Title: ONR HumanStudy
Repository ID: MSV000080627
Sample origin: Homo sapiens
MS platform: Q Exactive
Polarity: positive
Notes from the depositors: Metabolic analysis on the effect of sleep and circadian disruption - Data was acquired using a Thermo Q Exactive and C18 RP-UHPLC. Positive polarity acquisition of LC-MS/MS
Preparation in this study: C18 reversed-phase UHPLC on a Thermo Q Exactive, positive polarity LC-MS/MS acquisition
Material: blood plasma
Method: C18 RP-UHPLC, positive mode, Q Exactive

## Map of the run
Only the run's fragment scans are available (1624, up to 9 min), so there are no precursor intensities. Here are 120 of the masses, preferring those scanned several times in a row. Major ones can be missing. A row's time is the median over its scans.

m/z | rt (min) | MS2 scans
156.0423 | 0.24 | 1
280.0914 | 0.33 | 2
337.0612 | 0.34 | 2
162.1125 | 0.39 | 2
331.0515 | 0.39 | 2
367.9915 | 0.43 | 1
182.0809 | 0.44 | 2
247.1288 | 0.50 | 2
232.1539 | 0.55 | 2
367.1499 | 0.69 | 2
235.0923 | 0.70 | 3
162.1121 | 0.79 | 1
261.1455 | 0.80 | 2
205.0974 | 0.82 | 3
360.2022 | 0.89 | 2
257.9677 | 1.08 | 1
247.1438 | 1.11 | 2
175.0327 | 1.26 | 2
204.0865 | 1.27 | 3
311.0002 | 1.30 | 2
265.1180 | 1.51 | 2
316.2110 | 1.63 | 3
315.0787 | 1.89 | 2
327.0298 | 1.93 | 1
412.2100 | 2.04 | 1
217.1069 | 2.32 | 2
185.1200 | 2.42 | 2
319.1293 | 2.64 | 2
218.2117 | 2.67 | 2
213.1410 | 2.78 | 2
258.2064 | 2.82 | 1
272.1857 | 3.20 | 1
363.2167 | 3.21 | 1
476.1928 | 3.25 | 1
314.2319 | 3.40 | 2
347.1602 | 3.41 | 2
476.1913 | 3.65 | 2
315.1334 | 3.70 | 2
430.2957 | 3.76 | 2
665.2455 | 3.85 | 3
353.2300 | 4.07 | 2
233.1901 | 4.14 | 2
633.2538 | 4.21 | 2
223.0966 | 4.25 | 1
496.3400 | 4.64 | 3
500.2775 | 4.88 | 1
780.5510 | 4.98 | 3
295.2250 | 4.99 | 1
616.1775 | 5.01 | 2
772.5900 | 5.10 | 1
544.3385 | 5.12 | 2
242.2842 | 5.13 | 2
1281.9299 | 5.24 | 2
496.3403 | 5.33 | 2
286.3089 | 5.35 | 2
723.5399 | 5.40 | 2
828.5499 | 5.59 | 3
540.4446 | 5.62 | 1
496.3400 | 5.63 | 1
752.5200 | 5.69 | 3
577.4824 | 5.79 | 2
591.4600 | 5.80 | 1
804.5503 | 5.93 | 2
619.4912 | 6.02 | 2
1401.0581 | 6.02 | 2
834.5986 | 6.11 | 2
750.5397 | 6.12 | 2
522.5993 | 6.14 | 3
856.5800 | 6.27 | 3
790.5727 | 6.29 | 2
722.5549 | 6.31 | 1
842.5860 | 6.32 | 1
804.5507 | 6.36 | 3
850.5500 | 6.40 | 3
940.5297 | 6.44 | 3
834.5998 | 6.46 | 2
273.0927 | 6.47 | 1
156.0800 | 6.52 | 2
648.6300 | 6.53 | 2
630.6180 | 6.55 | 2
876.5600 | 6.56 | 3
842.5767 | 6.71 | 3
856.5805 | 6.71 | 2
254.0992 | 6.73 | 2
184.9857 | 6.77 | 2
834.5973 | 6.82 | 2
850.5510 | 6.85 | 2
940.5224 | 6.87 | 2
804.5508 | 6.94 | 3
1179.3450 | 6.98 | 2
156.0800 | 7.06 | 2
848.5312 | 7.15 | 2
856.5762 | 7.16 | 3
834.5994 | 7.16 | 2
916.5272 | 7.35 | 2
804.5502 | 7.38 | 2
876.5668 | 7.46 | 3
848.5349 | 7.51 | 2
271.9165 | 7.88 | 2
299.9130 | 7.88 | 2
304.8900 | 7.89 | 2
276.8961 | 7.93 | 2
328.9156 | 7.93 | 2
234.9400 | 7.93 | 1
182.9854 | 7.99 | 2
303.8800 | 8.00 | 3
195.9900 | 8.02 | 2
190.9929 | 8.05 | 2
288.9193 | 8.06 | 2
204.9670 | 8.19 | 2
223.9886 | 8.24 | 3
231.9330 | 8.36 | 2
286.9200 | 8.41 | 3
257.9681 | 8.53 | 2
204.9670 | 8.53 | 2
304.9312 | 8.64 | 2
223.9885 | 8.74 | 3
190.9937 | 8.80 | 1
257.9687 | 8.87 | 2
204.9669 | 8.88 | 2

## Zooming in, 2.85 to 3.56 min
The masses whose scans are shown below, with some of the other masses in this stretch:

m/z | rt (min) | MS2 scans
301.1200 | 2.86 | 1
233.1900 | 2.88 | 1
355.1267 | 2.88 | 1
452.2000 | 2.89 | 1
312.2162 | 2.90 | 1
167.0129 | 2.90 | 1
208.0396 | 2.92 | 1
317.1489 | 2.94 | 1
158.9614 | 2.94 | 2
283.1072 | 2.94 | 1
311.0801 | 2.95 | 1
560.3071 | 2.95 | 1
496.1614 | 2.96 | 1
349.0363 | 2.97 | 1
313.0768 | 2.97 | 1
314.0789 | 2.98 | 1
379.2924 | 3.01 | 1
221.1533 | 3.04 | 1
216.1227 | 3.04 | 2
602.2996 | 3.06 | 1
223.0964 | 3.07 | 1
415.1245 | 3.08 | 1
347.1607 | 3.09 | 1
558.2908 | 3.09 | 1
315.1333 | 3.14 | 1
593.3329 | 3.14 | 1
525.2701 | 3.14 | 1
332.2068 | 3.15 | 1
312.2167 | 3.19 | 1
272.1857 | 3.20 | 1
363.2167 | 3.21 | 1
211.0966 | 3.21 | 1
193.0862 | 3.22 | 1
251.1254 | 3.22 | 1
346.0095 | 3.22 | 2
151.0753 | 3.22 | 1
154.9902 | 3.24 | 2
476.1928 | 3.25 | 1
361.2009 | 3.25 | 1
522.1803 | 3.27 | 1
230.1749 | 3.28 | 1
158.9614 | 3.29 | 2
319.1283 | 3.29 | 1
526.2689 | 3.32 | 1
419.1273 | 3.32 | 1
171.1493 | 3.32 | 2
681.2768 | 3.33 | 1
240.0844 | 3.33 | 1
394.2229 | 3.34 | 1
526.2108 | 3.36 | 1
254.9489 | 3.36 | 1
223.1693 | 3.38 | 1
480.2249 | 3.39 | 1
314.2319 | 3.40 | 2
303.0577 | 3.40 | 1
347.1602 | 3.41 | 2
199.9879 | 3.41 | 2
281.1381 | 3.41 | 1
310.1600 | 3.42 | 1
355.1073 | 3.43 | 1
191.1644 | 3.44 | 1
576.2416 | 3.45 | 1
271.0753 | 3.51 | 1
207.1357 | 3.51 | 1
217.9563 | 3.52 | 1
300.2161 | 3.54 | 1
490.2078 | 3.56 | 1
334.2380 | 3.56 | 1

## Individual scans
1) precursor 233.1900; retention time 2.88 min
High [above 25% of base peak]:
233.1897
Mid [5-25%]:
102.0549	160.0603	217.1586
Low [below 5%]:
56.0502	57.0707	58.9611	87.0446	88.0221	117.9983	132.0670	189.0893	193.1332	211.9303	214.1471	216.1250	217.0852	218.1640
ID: Ion formula probably C16H25O+. This spectrum alone may not be enough to confirm it.

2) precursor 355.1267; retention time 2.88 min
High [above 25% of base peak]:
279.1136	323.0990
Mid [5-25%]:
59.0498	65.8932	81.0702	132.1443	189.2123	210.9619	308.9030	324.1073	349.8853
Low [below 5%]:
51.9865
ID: Ion C17H20N2NaO5+, likely [M+Na]+ of C17H20N2O5; structure open.
Peak assignments: 324.1073: C16H17N2NaO4+• | 323.0990: C16H16N2NaO4+ loss of CH4O | 279.1136: C17H15N2O2+ | 81.0702: C6H9+ | 59.0498: C3H7O+

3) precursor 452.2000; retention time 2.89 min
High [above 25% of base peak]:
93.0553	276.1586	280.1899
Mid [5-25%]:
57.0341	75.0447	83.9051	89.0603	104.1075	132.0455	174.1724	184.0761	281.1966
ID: Ion formula probably C21H30N3O8+. This scan alone may not settle the call.
Ranked candidates for C21H26N2O8 [M+NH4]+: 0.11 O=C(Nc1ccc(Cc2ccc(NC(=O)OCC(O)CO)cc2)cc1)OCC(O)CO (in silico) | 0.03 O=C(Nc1ccc(Cc2ccc(NC(=O)OC(CO)CO)cc2)cc1)OC(CO)CO | 0.86 not listed
Peak assignments: 280.1899: C16H26NO3+ | 276.1586: C16H22NO3+ | 184.0761: C12H10NO+ | 104.1075: C5H14NO+ | 93.0553: C3H9O3+ | 89.0603: C4H9O2+ | 75.0447: C3H7O2+ | 57.0341: C3H5O+

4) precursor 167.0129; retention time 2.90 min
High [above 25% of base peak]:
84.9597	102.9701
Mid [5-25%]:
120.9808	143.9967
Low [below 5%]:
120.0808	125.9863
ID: Likely inorganic or metal-containing ion.

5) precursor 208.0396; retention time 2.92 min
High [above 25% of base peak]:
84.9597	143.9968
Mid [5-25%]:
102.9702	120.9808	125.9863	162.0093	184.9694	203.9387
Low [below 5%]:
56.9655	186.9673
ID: Reads as calcium adduct ion (CaC7H10N3O2+).

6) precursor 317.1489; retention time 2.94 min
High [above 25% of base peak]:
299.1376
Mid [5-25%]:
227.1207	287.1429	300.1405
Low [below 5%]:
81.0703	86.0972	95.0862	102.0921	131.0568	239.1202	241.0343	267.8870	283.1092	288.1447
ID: Ion formula probably C17H21N2O4+.
Peak assignments: 299.1376: C17H19N2O3+ loss of H2O | 81.0703: C6H9+

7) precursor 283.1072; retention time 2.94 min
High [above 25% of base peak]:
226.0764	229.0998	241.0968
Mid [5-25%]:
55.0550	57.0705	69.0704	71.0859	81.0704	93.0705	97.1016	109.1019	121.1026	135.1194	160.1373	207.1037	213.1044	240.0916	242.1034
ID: Ion formula probably C16H15N2O3+. This ion alone may not settle the call.
Peak assignments: 241.0968: C14H13N2O2+ loss of C2H2O | 207.1037: C15H13N+• | 93.0705: C7H9+ | 81.0704: C6H9+ | 69.0704: C5H9+ | 57.0705: C4H9+ | 55.0550: C4H7+

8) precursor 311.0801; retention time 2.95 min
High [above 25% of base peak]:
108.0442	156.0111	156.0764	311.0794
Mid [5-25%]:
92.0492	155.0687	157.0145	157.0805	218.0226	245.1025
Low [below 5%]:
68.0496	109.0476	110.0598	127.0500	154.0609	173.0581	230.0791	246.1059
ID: Level 2: Sulfadimethoxine | C12H14N4O4S | [M+H]+ | COc1cc(NS(=O)(=O)c2ccc(N)cc2)nc(OC)n1 Alternative with the same formula: Sulfadoxine (COc1ncnc(NS(=O)(=O)c2ccc(N)cc2)c1OC). Belongs to Benzenoids / Benzene and substituted derivatives.
Peak assignments: 311.0794: precursor | 245.1025: C12H13N4O2+ loss of H2O2S | 218.0226: C6H8N3O4S+ loss of C6H7N | 156.0764: C6H10N3O2+ | 156.0111: C6H6NO2S+ | 154.0609: C6H8N3O2+ | 127.0500: C5H7N2O2+ | 110.0598: C6H8NO+ | 108.0442: C6H6NO+ | 92.0492: C6H6N+

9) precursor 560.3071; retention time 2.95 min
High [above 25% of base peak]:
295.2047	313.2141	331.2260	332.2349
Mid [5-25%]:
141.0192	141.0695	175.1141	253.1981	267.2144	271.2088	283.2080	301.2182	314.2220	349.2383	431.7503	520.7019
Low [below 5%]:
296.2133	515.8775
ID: Ion C27H46NO11+, likely [M+NH4]+ of C27H42O11; structure open. Likely class: Steroids and steroid derivatives. This scan alone may not settle the call.
Ranked candidates for C27H42O11 [M+NH4]+: 0.10 CC12CCC(OC3OC(C(=O)O)C(O)C(O)C3O)CC1CCC1C2C(O)CC2(C)C1CCC2(O)C(=O)CO | 0.07 Cortolone-3-glucuronide, CC12CC(OC3OC(C(=O)O)C(O)C(O)C3O)CCC1CCC1C2C(=O)CC2(C)C1CCC2(O)C(O)CO | 0.83 not listed
Peak assignments: 349.2383: C21H33O4+ | 332.2349: C21H32O3+• | 331.2260: C21H31O3+ | 295.2047: C21H27O+ | 141.0695: C11H9+ | 141.0192: C6H5O4+

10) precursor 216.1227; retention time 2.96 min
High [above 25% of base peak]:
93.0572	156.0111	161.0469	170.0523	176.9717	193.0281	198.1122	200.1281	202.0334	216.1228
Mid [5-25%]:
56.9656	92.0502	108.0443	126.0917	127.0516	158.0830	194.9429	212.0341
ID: Ion C10H18NO4+, likely [M+H]+ of C10H17NO4; structure open. Much of the strong signal is not assigned to this ion.

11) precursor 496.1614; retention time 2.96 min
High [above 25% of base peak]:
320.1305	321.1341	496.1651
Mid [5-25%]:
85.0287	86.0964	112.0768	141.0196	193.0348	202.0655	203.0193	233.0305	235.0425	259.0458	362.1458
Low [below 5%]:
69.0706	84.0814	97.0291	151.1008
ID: Losses from the precursor: C6H8O6 to 320.1305. Low-mass fragments fit 86.0964 C5H12N+, 85.0287 C4H5O2+.

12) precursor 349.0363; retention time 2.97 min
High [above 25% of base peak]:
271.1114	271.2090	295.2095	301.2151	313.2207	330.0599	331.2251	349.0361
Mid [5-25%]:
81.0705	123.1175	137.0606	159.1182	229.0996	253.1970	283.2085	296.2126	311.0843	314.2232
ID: Comes out with scan 8, and together they fit one molecule, C12H14N4O4S, as [M+H]+ there and [M+K]+ here. So this ion is probably C12H14KN4O4S+.

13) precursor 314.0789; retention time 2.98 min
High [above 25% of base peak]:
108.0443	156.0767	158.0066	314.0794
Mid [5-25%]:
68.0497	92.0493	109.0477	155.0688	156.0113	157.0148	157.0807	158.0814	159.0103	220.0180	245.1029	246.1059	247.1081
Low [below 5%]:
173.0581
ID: Low-mass fragments fit 158.0814 C7H12NO3+, 92.0493 C6H6N+, 68.0497 C4H6N+.

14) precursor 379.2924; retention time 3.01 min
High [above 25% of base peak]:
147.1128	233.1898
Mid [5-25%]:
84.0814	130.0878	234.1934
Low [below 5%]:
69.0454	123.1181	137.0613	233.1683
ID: Low-mass fragments fit 147.1128 C6H15N2O2+, 84.0814 C5H10N+.

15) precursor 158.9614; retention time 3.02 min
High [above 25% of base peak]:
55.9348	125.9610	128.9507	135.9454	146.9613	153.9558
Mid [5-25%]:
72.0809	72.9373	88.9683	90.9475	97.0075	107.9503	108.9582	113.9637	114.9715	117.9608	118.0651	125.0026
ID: Likely salt cluster ion.

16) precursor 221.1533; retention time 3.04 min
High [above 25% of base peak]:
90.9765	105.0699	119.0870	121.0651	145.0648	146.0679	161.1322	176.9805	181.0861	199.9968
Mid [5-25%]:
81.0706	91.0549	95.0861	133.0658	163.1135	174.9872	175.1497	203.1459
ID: Ion formula probably C14H21O2+. Much of the strong signal is not assigned to this ion.

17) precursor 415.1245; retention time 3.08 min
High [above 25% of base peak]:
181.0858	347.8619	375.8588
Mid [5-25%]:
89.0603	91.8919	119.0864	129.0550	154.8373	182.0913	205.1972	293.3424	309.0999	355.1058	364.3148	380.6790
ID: Ion formula probably C18H23O11+. This scan alone may not settle the call.
Peak assignments: 181.0858: C10H13O3+ | 129.0550: C6H9O3+ | 119.0864: C9H11+ | 89.0603: C4H9O2+

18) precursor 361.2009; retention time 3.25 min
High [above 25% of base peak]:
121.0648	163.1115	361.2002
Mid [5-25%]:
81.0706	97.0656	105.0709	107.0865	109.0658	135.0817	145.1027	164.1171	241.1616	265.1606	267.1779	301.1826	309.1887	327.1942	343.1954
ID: Formula C21H28O5, ion [M+H]+. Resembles Cortisone (CC12CCC(=O)C=C1CCC1C2C(=O)CC2(C)C1CCC2(O)C(=O)CO) but not peak for peak; possibly an isomer. Belongs to Steroids and steroid derivatives.
Peak assignments: 361.2002: precursor | 163.1115: C11H15O+ | 121.0648: C8H9O+ | 107.0865: C8H11+ | 105.0709: C8H9+ | 97.0656: C6H9O+ | 81.0706: C6H9+

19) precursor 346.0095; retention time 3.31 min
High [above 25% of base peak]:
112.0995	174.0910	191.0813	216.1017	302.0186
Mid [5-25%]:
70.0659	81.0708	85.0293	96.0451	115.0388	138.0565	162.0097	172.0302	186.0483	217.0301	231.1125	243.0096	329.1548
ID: Losses from the precursor: CO2 to 302.0186. Low-mass fragments fit 115.0388 C5H7O3+, 96.0451 C5H6NO+, 85.0293 C4H5O2+, 81.0708 C6H9+, 70.0659 C4H8N+.

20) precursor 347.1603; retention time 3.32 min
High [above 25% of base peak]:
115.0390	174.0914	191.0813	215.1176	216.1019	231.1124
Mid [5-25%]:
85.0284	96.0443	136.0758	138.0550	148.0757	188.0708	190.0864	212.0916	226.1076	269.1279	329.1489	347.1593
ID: Ion formula probably C18H23N2O5+.
Peak assignments: 347.1593: precursor | 329.1489: C18H21N2O4+ loss of H2O | 269.1279: C16H17N2O2+ loss of C2H6O3 | 231.1124: C13H15N2O2+ | 226.1076: C11H16NO4+ | 216.1019: C13H14NO2+ | 215.1176: C13H15N2O+ | 212.0916: C10H14NO4+ | 191.0813: C10H11N2O2+ | 190.0864: C11H12NO2+ | 188.0708: C11H10NO2+ | 174.0914: C11H12NO+ | 148.0757: C9H10NO+ | 138.0550: C7H8NO2+ | 136.0758: C8H10NO+ | 115.0390: C5H7O3+ | 96.0443: C5H6NO+ | 85.0284: C4H5O2+

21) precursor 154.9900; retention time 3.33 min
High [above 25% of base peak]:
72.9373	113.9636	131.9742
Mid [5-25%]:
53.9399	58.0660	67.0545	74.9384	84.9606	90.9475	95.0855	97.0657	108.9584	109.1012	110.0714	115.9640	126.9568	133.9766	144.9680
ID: Reads as iron adduct ion (FeC4H7N2O+).

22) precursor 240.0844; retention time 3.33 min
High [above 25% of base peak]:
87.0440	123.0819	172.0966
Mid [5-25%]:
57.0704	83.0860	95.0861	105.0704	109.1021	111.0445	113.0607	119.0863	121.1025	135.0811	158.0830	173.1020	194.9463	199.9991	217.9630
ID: Low-mass fragments fit 113.0607 C6H9O2+, 111.0445 C6H7O2+, 87.0440 C4H7O2+, 83.0860 C6H11+, 57.0704 C4H9+.

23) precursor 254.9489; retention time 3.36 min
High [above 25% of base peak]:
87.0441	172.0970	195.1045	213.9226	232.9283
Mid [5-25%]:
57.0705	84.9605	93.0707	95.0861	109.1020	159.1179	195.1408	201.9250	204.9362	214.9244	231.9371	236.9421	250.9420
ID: Reads as iron adduct ion (FeC4H9NO6S+).

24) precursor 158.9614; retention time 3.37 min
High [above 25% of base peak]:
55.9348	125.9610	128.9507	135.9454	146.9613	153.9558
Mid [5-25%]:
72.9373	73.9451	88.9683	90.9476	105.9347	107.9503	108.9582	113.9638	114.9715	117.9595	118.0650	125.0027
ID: Likely salt cluster ion.

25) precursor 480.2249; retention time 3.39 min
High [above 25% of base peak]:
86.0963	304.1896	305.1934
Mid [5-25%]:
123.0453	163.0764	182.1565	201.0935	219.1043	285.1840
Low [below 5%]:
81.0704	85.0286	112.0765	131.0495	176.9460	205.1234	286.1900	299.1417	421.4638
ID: Ion C24H34NO9+, likely [M+H]+ of C24H33NO9; structure open.
Peak assignments: 304.1896: C18H26NO3+ | 285.1840: C19H25O2+ | 163.0764: C10H11O2+ | 131.0495: C9H7O+ | 86.0963: C5H12N+

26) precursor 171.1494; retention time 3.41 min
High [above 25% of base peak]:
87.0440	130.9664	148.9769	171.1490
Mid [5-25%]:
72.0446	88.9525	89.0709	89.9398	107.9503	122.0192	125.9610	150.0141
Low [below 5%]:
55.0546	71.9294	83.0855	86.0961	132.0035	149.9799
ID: Ion formula probably C9H19N2O+. Much of the strong signal is not assigned to this ion.

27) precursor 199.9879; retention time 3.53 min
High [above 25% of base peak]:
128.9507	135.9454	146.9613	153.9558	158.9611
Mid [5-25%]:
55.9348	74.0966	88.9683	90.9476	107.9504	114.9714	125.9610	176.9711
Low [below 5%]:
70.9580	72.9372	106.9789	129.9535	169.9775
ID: Likely inorganic or metal-containing ion.

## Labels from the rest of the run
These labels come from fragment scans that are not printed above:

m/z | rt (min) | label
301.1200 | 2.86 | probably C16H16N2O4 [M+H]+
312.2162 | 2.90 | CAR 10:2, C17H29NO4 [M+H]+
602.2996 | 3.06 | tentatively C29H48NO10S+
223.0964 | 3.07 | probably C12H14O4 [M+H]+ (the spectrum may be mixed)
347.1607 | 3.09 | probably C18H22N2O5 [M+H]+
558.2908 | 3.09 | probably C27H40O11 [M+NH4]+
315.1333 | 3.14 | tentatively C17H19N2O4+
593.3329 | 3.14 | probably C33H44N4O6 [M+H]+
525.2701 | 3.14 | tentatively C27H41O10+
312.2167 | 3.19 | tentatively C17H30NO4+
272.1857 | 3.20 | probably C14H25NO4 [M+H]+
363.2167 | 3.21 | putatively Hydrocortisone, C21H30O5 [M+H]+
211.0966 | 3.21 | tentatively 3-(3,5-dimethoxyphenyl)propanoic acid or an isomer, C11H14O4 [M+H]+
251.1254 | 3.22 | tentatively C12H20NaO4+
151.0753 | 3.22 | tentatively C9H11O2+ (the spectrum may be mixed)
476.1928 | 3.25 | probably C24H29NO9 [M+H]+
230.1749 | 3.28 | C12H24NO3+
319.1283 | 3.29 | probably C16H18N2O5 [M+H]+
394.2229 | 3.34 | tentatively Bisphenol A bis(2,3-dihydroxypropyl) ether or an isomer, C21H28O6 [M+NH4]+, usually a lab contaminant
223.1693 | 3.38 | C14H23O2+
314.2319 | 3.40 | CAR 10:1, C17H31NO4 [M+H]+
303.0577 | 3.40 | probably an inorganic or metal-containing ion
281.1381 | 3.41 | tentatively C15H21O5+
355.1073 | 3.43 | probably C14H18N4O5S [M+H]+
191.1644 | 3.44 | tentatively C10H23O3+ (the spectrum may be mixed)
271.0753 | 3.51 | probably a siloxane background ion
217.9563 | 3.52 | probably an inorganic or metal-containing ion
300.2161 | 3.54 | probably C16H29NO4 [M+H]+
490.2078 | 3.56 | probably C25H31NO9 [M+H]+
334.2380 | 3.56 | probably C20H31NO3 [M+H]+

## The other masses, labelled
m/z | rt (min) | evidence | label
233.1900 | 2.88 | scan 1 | tentatively C16H25O+
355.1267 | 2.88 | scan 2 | probably C17H20N2O5 [M+Na]+
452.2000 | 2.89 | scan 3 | tentatively C21H30N3O8+
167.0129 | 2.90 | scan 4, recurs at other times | probably an inorganic or metal-containing ion (perhaps background, or a peak's tail)
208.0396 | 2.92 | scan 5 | probably a calcium adduct ion
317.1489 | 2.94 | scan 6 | tentatively C17H21N2O4+
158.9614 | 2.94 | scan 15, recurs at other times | probably a salt cluster ion (perhaps background, or a peak's tail)
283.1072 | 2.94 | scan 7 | tentatively C16H15N2O3+
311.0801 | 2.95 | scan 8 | putatively Sulfadimethoxine or an isomer, C12H14N4O4S [M+H]+, often an added standard
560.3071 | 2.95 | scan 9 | probably C27H42O11 [M+NH4]+
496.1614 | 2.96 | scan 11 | no label
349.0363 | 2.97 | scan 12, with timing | probably [M+K]+ of the molecule that gives 311.0801 (putatively Sulfadimethoxine or an isomer), often an added standard
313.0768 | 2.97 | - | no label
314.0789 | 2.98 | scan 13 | no label
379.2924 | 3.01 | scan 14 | no label
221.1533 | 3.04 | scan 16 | tentatively C14H21O2+ (the spectrum may be mixed)
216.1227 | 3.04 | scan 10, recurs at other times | probably C10H17NO4 [M+H]+ (the spectrum may be mixed) (perhaps background, or a peak's tail)
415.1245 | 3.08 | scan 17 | tentatively C18H23O11+
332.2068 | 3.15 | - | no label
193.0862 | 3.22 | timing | probably [M+H-H2O]+ of the molecule that gives 211.0966 (tentatively 3-(3,5-dimethoxyphenyl)propanoic acid or an isomer)
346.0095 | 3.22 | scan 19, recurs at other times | no label (perhaps background, or a peak's tail)
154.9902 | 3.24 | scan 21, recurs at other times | probably an iron adduct ion (perhaps background, or a peak's tail)
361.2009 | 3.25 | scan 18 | tentatively Cortisone or an isomer, C21H28O5 [M+H]+
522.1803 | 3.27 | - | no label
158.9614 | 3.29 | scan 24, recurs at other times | probably a salt cluster ion (perhaps background, or a peak's tail)
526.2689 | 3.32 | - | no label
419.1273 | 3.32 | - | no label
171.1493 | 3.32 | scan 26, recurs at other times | tentatively C9H19N2O+ (the spectrum may be mixed) (perhaps background, or a peak's tail)
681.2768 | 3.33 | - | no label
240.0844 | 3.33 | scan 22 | no label
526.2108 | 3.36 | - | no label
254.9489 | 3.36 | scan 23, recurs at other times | probably an iron adduct ion (perhaps background, or a peak's tail)
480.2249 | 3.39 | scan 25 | probably C24H33NO9 [M+H]+
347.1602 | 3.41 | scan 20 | tentatively C18H23N2O5+
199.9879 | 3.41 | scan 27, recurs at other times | probably an inorganic or metal-containing ion (perhaps background, or a peak's tail)
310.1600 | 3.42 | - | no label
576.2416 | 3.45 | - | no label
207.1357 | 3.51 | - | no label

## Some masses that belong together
- At 2.95 min, 2 masses probably come from one molecule, putatively Sulfadimethoxine or an isomer (C12H14N4O4S), often an added standard: 311.0801 [M+H]+ and 349.0363 [M+K]+.
- At 3.21 min, 2 masses probably come from one molecule, tentatively 3-(3,5-dimethoxyphenyl)propanoic acid or an isomer (C11H14O4): 211.0966 [M+H]+ and 193.0862 [M+H-H2O]+.